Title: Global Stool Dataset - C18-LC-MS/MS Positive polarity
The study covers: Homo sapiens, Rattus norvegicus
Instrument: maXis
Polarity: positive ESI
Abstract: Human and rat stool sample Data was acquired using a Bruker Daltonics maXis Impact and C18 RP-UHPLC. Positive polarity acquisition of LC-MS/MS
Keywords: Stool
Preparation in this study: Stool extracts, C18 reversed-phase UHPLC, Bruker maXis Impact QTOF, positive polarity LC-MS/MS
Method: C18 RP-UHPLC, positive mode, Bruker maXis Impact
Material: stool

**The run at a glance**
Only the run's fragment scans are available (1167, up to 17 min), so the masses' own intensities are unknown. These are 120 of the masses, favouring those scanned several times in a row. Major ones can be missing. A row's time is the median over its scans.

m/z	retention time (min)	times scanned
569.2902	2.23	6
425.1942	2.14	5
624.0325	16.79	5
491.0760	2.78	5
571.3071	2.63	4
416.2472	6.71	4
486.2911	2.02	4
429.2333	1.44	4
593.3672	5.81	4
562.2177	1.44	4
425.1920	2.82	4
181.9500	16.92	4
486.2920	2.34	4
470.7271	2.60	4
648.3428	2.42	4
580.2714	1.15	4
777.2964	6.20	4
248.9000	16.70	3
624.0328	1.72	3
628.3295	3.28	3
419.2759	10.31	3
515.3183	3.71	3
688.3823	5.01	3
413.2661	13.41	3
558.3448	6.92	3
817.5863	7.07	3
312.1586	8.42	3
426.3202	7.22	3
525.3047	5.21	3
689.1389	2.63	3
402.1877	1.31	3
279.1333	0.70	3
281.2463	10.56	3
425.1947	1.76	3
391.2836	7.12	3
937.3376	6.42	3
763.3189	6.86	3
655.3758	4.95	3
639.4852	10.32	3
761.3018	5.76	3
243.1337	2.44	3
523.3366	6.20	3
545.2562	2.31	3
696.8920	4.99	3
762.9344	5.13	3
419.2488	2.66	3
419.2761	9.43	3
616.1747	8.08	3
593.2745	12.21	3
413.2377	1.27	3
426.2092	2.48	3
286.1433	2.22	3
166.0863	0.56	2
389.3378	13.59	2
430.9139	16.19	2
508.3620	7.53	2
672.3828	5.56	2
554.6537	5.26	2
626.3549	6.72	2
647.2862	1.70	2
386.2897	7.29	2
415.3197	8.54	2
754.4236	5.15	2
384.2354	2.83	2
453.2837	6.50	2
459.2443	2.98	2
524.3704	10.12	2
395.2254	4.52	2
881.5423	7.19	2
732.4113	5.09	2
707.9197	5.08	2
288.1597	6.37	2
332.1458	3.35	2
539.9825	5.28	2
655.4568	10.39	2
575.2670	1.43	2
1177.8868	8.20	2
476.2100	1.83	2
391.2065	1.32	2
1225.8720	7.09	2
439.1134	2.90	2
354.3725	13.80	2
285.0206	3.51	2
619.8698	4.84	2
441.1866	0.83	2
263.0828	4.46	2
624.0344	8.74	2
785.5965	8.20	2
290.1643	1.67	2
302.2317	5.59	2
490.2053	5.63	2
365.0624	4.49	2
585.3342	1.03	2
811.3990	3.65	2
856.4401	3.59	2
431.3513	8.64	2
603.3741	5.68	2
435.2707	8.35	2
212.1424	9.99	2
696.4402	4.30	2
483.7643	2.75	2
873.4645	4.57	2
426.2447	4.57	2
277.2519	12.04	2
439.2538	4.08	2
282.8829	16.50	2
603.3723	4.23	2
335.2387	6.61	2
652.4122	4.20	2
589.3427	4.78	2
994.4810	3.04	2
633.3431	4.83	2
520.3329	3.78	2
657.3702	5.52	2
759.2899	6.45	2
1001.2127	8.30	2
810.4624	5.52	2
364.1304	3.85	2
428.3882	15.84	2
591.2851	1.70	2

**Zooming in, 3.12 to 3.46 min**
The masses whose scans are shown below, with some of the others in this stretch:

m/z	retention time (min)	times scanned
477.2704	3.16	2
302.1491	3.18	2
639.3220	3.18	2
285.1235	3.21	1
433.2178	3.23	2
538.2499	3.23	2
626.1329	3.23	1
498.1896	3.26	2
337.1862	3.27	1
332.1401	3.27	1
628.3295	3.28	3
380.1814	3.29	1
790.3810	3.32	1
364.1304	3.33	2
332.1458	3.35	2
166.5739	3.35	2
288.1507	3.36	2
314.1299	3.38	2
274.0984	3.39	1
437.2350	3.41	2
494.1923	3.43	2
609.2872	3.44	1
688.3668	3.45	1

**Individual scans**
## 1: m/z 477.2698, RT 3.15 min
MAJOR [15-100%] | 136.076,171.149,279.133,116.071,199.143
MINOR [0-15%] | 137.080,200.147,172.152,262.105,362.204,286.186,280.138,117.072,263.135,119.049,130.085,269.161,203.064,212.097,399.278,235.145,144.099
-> Ion C24H37N4O6+, likely [M+H]+ of C24H36N4O6; structure open. Estimated probability 0.97.
Annotated peaks:
279.133 C14H19N2O4+
199.143 C10H19N2O2+
171.149 C9H19N2O+
136.076 C8H10NO+
116.071 C5H10NO2+
Possible structures for C24H36N4O6 [M+H]+ (probability):
CC(C)C(N)C(=O)NC(C(=O)NC(Cc1ccc(O)cc1)C(=O)N1CCCC1C(=O)O)C(C)C (in silico): 0.22
not listed: 0.78

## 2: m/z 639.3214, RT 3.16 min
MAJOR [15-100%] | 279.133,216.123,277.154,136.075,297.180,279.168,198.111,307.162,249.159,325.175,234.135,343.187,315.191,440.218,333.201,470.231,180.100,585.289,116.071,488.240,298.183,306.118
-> Precursor loses 3 H2O to 585.289. Fragments with one fitting formula: 116.071 C5H10NO2+. No confident formula. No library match.

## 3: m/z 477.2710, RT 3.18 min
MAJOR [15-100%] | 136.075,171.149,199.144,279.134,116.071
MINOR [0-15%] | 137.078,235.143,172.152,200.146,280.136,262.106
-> Ion C24H37N4O6+, likely [M+H]+ of C24H36N4O6; structure open. Estimated probability 0.99.
Annotated peaks:
279.134 C14H19N2O4+
262.106 C14H16NO4+
235.143 C13H19N2O2+
199.144 C10H19N2O2+
171.149 C9H19N2O+
136.075 C8H10NO+
116.071 C5H10NO2+
Possible structures for C24H36N4O6 [M+H]+ (probability):
CC(C)C(N)C(=O)NC(C(=O)NC(Cc1ccc(O)cc1)C(=O)N1CCCC1C(=O)O)C(C)C (in silico): 0.22
not listed: 0.78

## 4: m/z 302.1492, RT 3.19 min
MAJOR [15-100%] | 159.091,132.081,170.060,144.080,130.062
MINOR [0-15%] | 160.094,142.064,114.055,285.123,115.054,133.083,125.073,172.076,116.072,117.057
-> [M+H]+ of C16H19N3O3. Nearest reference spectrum trp-pro, O=C(O)C1CCCN1C(=O)C(N)Cc1c[nH]c2ccccc12; the fit is partial, so an isomer is as likely.
Annotated peaks:
285.123 C16H17N2O3+
170.060 C11H8NO+
159.091 C10H11N2+
144.080 C10H10N+
132.081 C9H10N+

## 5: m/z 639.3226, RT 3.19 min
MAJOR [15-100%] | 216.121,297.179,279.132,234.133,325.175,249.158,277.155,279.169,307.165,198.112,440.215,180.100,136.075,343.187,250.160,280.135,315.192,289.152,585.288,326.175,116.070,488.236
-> Precursor loses 3 H2O to 585.288. Fragments with one fitting formula: 116.070 C5H10NO2+. No confident formula. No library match.

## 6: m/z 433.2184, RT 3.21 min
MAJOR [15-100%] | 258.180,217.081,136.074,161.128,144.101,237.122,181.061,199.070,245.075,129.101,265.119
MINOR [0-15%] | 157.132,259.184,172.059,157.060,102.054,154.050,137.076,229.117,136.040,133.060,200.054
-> Fragments with one fitting formula: 161.128 C7H17N2O2+, 157.060 C6H9N2O3+, 154.050 C7H8NO3+. No confident formula. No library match.

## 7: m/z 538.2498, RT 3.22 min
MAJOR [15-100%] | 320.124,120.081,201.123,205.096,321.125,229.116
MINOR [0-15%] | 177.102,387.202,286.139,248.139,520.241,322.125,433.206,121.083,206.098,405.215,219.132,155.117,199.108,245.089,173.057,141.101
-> Best ion formula, uncertain: C24H36N5O9+. Estimated probability 0.77.
Annotated peaks:
520.241 C24H34N5O8+
433.206 C21H29N4O6+
320.124 C15H18N3O5+
286.139 C12H20N3O5+
248.139 C13H18N3O2+
229.116 C8H15N5O3+•
205.096 C11H13N2O2+
201.123 C9H17N2O3+
199.108 C9H15N2O3+
177.102 C10H13N2O+
155.117 C8H15N2O+
141.101 C7H13N2O+
120.081 C8H10N+
Possible structures for C24H35N5O9 [M+H]+ (probability):
CCC(C)C(N)C(=O)NC(CC(=O)O)C(=O)NCC(=O)NC(Cc1ccccc1)C(=O)NC(CO)C(=O)O (in silico): 0.06
CC(C)C(NC(=O)C(NC(=O)C(CC(=O)O)NC(=O)CNC(=O)C(N)Cc1ccccc1)C(C)O)C(=O)O (in silico): 0.04
not listed: 0.90

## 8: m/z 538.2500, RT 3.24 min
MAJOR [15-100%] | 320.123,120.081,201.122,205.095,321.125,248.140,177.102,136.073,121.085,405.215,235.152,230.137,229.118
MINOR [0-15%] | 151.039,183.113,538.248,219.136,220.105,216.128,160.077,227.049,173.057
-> Best ion formula, uncertain: C24H36N5O9+. Estimated probability 0.55.
Annotated peaks:
538.248 C24H36N5O9+ precursor
320.123 C15H18N3O5+
248.140 C13H18N3O2+
230.137 C11H20NO4+
229.118 C10H17N2O4+
219.136 C12H17N3O+•
205.095 C9H11N5O+•
201.122 C9H17N2O3+
177.102 C10H13N2O+
151.039 C8H7O3+
120.081 C8H10N+

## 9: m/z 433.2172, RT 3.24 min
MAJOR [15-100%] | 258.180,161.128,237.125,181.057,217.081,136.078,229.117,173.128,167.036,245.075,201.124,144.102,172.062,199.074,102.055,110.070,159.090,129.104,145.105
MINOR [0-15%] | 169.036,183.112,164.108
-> Fragments with one fitting formula: 144.102 C7H14NO2+, 110.070 C5H8N3+, 102.055 C4H8NO2+. No confident formula. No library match.

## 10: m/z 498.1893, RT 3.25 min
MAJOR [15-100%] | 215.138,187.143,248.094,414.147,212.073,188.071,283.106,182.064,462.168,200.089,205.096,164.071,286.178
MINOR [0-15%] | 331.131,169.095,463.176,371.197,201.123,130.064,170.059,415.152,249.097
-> Precursor loses 2 H2O to 462.168. Fragments with one fitting formula: 130.064 C9H8N+. No confident formula. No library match.

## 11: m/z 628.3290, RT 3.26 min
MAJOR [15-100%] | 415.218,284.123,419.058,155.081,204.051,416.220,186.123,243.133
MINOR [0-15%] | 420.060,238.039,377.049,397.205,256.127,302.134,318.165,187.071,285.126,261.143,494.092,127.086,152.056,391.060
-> Ion C27H46N7O10+, likely [M+H]+ of C27H45N7O10; structure open. Estimated probability 0.94.
Annotated peaks:
415.218 C18H31N4O7+
318.165 C13H24N3O6+
243.133 C11H19N2O4+
204.051 C8H6N5O2+
187.071 C7H11N2O4+
186.123 C8H16N3O2+
155.081 C7H11N2O2+
127.086 C6H11N2O+
Possible structures for C27H45N7O10 [M+H]+ (probability):
CCC(C)C(NC(=O)C(CCC(=O)O)NC(=O)CNC(=O)C1CCCN1C(=O)C(NC(=O)C(N)CC(N)=O)C(C)C)C(=O)O (in silico): 0.08
CC(C)CC(NC(=O)C(CCC(=O)O)NC(=O)CNC(=O)C1CCCN1C(=O)C(NC(=O)C(N)CC(N)=O)C(C)C)C(=O)O (in silico): 0.03
not listed: 0.89

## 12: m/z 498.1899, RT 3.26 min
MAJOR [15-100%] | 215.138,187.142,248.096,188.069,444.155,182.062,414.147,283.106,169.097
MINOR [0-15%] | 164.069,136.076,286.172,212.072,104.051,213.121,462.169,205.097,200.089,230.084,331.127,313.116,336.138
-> Precursor loses 2 H2O to 462.169. Fragments with one fitting formula: 136.076 C8H10NO+. No confident formula. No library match.

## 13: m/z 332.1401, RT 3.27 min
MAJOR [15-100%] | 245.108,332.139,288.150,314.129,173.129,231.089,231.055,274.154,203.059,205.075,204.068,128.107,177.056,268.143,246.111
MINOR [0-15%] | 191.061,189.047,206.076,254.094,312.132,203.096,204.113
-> Ion C17H19FN3O3+, likely [M+H]+ of C17H18FN3O3; structure open. Estimated probability 0.93.
Annotated peaks:
332.139 C17H19FN3O3+ precursor
314.129 C17H17FN3O2+
288.150 C16H19FN3O+
268.143 C16H18N3O+
254.094 C11H13FN3O3+
231.089 C13H13NO3+•
205.075 C14H9N2+
203.096 C12H12FN2+
191.061 C10H8FN2O+
128.107 C7H14NO+

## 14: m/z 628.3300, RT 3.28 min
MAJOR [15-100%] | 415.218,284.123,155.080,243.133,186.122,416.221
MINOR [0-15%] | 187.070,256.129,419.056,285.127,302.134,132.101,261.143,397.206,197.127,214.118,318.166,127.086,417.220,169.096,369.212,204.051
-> Ion C27H46N7O10+, likely [M+H]+ of C27H45N7O10; structure open. Estimated probability 0.98.
Annotated peaks:
415.218 C18H31N4O7+
284.123 C12H18N3O5+
243.133 C11H19N2O4+
214.118 C9H16N3O3+
197.127 C10H17N2O2+
187.070 C7H11N2O4+
169.096 C8H13N2O2+
155.080 C7H11N2O2+
132.101 C6H14NO2+
127.086 C6H11N2O+
Possible structures for C27H45N7O10 [M+H]+ (probability):
CCC(C)C(NC(=O)C(CCC(=O)O)NC(=O)CNC(=O)C1CCCN1C(=O)C(NC(=O)C(N)CC(N)=O)C(C)C)C(=O)O (in silico): 0.08
CC(C)CC(NC(=O)C(CCC(=O)O)NC(=O)CNC(=O)C1CCCN1C(=O)C(NC(=O)C(N)CC(N)=O)C(C)C)C(=O)O (in silico): 0.03
not listed: 0.89

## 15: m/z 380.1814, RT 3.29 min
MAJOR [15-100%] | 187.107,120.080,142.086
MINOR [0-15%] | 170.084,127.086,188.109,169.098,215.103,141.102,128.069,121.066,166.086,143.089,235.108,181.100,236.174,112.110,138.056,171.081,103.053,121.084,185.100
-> Best ion formula, uncertain: C18H26N3O6+. Estimated probability 0.56.
Annotated peaks:
235.108 C12H15N2O3+
215.103 C9H15N2O4+
187.107 C8H15N2O3+
170.084 C11H10N2+•
166.086 C9H12NO2+
142.086 C7H12NO2+
141.102 C7H13N2O+
128.069 C6H10NO2+
127.086 C6H11N2O+
120.080 C8H10N+
Possible structures for C18H25N3O6 [M+H]+ (probability):
Val-Asp-Phe, CC(C)C(N)C(=O)NC(CC(=O)O)C(=O)NC(Cc1ccccc1)C(=O)O: 0.14
Asp-Val-Phe, CC(C)C(NC(=O)C(N)CC(=O)O)C(=O)NC(Cc1ccccc1)C(=O)O: 0.05
not listed: 0.81

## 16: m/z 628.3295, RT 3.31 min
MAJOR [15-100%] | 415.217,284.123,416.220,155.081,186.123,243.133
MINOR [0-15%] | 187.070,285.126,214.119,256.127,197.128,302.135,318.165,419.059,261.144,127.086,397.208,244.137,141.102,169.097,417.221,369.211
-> Ion C27H46N7O10+, likely [M+H]+ of C27H45N7O10; structure open. Estimated probability 0.98.
Annotated peaks:
415.217 C18H31N4O7+
284.123 C12H18N3O5+
261.144 C11H21N2O5+
243.133 C11H19N2O4+
197.128 C10H17N2O2+
187.070 C7H11N2O4+
186.123 C8H16N3O2+
155.081 C7H11N2O2+
127.086 C6H11N2O+
Possible structures for C27H45N7O10 [M+H]+ (probability):
CCC(C)C(NC(=O)C(CCC(=O)O)NC(=O)CNC(=O)C1CCCN1C(=O)C(NC(=O)C(N)CC(N)=O)C(C)C)C(=O)O (in silico): 0.08
CC(C)CC(NC(=O)C(CCC(=O)O)NC(=O)CNC(=O)C1CCCN1C(=O)C(NC(=O)C(N)CC(N)=O)C(C)C)C(=O)O (in silico): 0.03
not listed: 0.89

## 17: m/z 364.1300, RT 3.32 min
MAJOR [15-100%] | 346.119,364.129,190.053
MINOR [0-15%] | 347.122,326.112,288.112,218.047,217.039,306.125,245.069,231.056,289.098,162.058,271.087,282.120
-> Ion C17H19FN3O5+, likely [M+H]+ of C17H18FN3O5; structure open. Estimated probability 0.97.
Annotated peaks:
364.129 C17H19FN3O5+ precursor
346.119 C17H17FN3O4+
306.125 C15H17FN3O3+
288.112 C15H15FN3O2+
245.069 C16H9N2O+

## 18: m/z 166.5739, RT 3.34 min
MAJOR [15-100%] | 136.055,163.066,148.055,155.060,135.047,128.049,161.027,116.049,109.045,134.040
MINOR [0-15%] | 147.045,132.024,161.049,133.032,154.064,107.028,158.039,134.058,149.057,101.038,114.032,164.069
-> No confident formula. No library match.

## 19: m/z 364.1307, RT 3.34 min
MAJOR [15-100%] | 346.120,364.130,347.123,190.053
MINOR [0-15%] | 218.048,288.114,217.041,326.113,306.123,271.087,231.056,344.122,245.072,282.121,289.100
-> Ion C17H19FN3O5+, likely [M+H]+ of C17H18FN3O5; structure open. Estimated probability 0.98.
Annotated peaks:
364.130 C17H19FN3O5+ precursor
346.120 C17H17FN3O4+
344.122 C17H18N3O5+
306.123 C15H17FN3O3+
288.114 C15H15FN3O2+
271.087 C15H12FN2O2+
245.072 C13H10FN2O2+
218.048 C11H7FN2O2+•
217.041 C11H6FN2O2+

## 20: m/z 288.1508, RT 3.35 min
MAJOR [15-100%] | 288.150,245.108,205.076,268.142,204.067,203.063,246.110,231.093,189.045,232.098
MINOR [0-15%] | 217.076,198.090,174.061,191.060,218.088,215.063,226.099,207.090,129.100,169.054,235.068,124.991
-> Ion C16H19FN3O+, likely [M+H]+ of C16H18FN3O; structure open.

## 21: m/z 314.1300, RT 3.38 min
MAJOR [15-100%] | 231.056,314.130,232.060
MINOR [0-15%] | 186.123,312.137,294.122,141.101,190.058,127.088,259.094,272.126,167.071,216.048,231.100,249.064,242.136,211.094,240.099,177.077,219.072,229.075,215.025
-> Best ion formula, uncertain: C17H17FN3O2+. Estimated probability 0.66.
Annotated peaks:
314.130 C17H17FN3O2+ precursor
294.122 C17H16N3O2+
231.056 C12H8FN2O2+
141.101 C7H13N2O+

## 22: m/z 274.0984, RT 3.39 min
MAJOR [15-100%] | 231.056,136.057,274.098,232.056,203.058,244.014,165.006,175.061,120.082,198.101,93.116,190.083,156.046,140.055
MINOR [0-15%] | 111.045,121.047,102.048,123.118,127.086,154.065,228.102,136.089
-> Fragments with one fitting formula: 127.086 C6H11N2O+. No confident formula. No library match.

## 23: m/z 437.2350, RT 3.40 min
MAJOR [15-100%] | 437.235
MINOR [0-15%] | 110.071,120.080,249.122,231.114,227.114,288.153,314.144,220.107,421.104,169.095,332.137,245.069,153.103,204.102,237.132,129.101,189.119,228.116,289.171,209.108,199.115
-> Fragments with one fitting formula: 120.080 C8H10N+, 110.071 C5H8N3+. No confident formula. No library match.

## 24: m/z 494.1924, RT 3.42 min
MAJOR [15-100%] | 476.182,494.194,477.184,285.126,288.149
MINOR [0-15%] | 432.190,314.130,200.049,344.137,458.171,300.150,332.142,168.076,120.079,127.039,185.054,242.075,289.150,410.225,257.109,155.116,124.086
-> Ion C23H29FN3O8+, likely [M+H]+ of C23H28FN3O8; structure open. Estimated probability 0.87. Likely class: Quinolines and derivatives.
Annotated peaks:
494.194 C23H29FN3O8+ precursor
476.182 C23H27FN3O7+
458.171 C23H25FN3O6+
288.149 C16H19FN3O+
285.126 C21H17O+
185.054 C7H9N2O4+
168.076 C7H10N3O2+
Possible structures for C23H28FN3O8 [M+H]+ (probability):
O=C(O)c1cn(C2CC2)c2cc(N3CCN(CC(=O)C(O)C(O)C(O)CO)CC3)c(F)cc2c1=O (in silico): 0.15
O=C(O)c1cn(C2CC2)c2cc(N3CCN(C4OC(CO)C(O)C(O)C4O)CC3)c(F)cc2c1=O: 0.12
not listed: 0.73

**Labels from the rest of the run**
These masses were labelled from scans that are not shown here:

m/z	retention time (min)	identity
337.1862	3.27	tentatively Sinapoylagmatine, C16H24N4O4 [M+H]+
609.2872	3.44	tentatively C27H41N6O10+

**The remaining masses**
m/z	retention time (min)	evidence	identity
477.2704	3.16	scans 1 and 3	probably C24H36N4O6 [M+H]+
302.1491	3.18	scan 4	tentatively trp-pro or an isomer, C16H19N3O3 [M+H]+
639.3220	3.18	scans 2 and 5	unknown
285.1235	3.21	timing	probably [M+H-NH3]+ of the molecule that gives 302.1491 (tentatively trp-pro or an isomer)
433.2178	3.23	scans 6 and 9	unknown
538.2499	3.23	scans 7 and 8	tentatively C24H36N5O9+
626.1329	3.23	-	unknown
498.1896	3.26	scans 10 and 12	unknown
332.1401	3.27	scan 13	probably C17H18FN3O3 [M+H]+
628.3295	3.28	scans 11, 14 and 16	probably C27H45N7O10 [M+H]+
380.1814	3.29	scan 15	tentatively C18H26N3O6+
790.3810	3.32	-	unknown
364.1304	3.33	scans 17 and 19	probably C17H18FN3O5 [M+H]+
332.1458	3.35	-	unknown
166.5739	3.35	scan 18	unknown
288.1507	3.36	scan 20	probably C16H18FN3O [M+H]+
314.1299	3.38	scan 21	tentatively C17H17FN3O2+
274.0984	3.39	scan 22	unknown
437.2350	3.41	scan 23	unknown
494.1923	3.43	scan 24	probably C23H28FN3O8 [M+H]+
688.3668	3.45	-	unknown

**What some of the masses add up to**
- At 3.18 min, 2 masses probably come from one molecule, tentatively trp-pro or an isomer (C16H19N3O3): 302.1491 [M+H]+ and 285.1235 [M+H-NH3]+.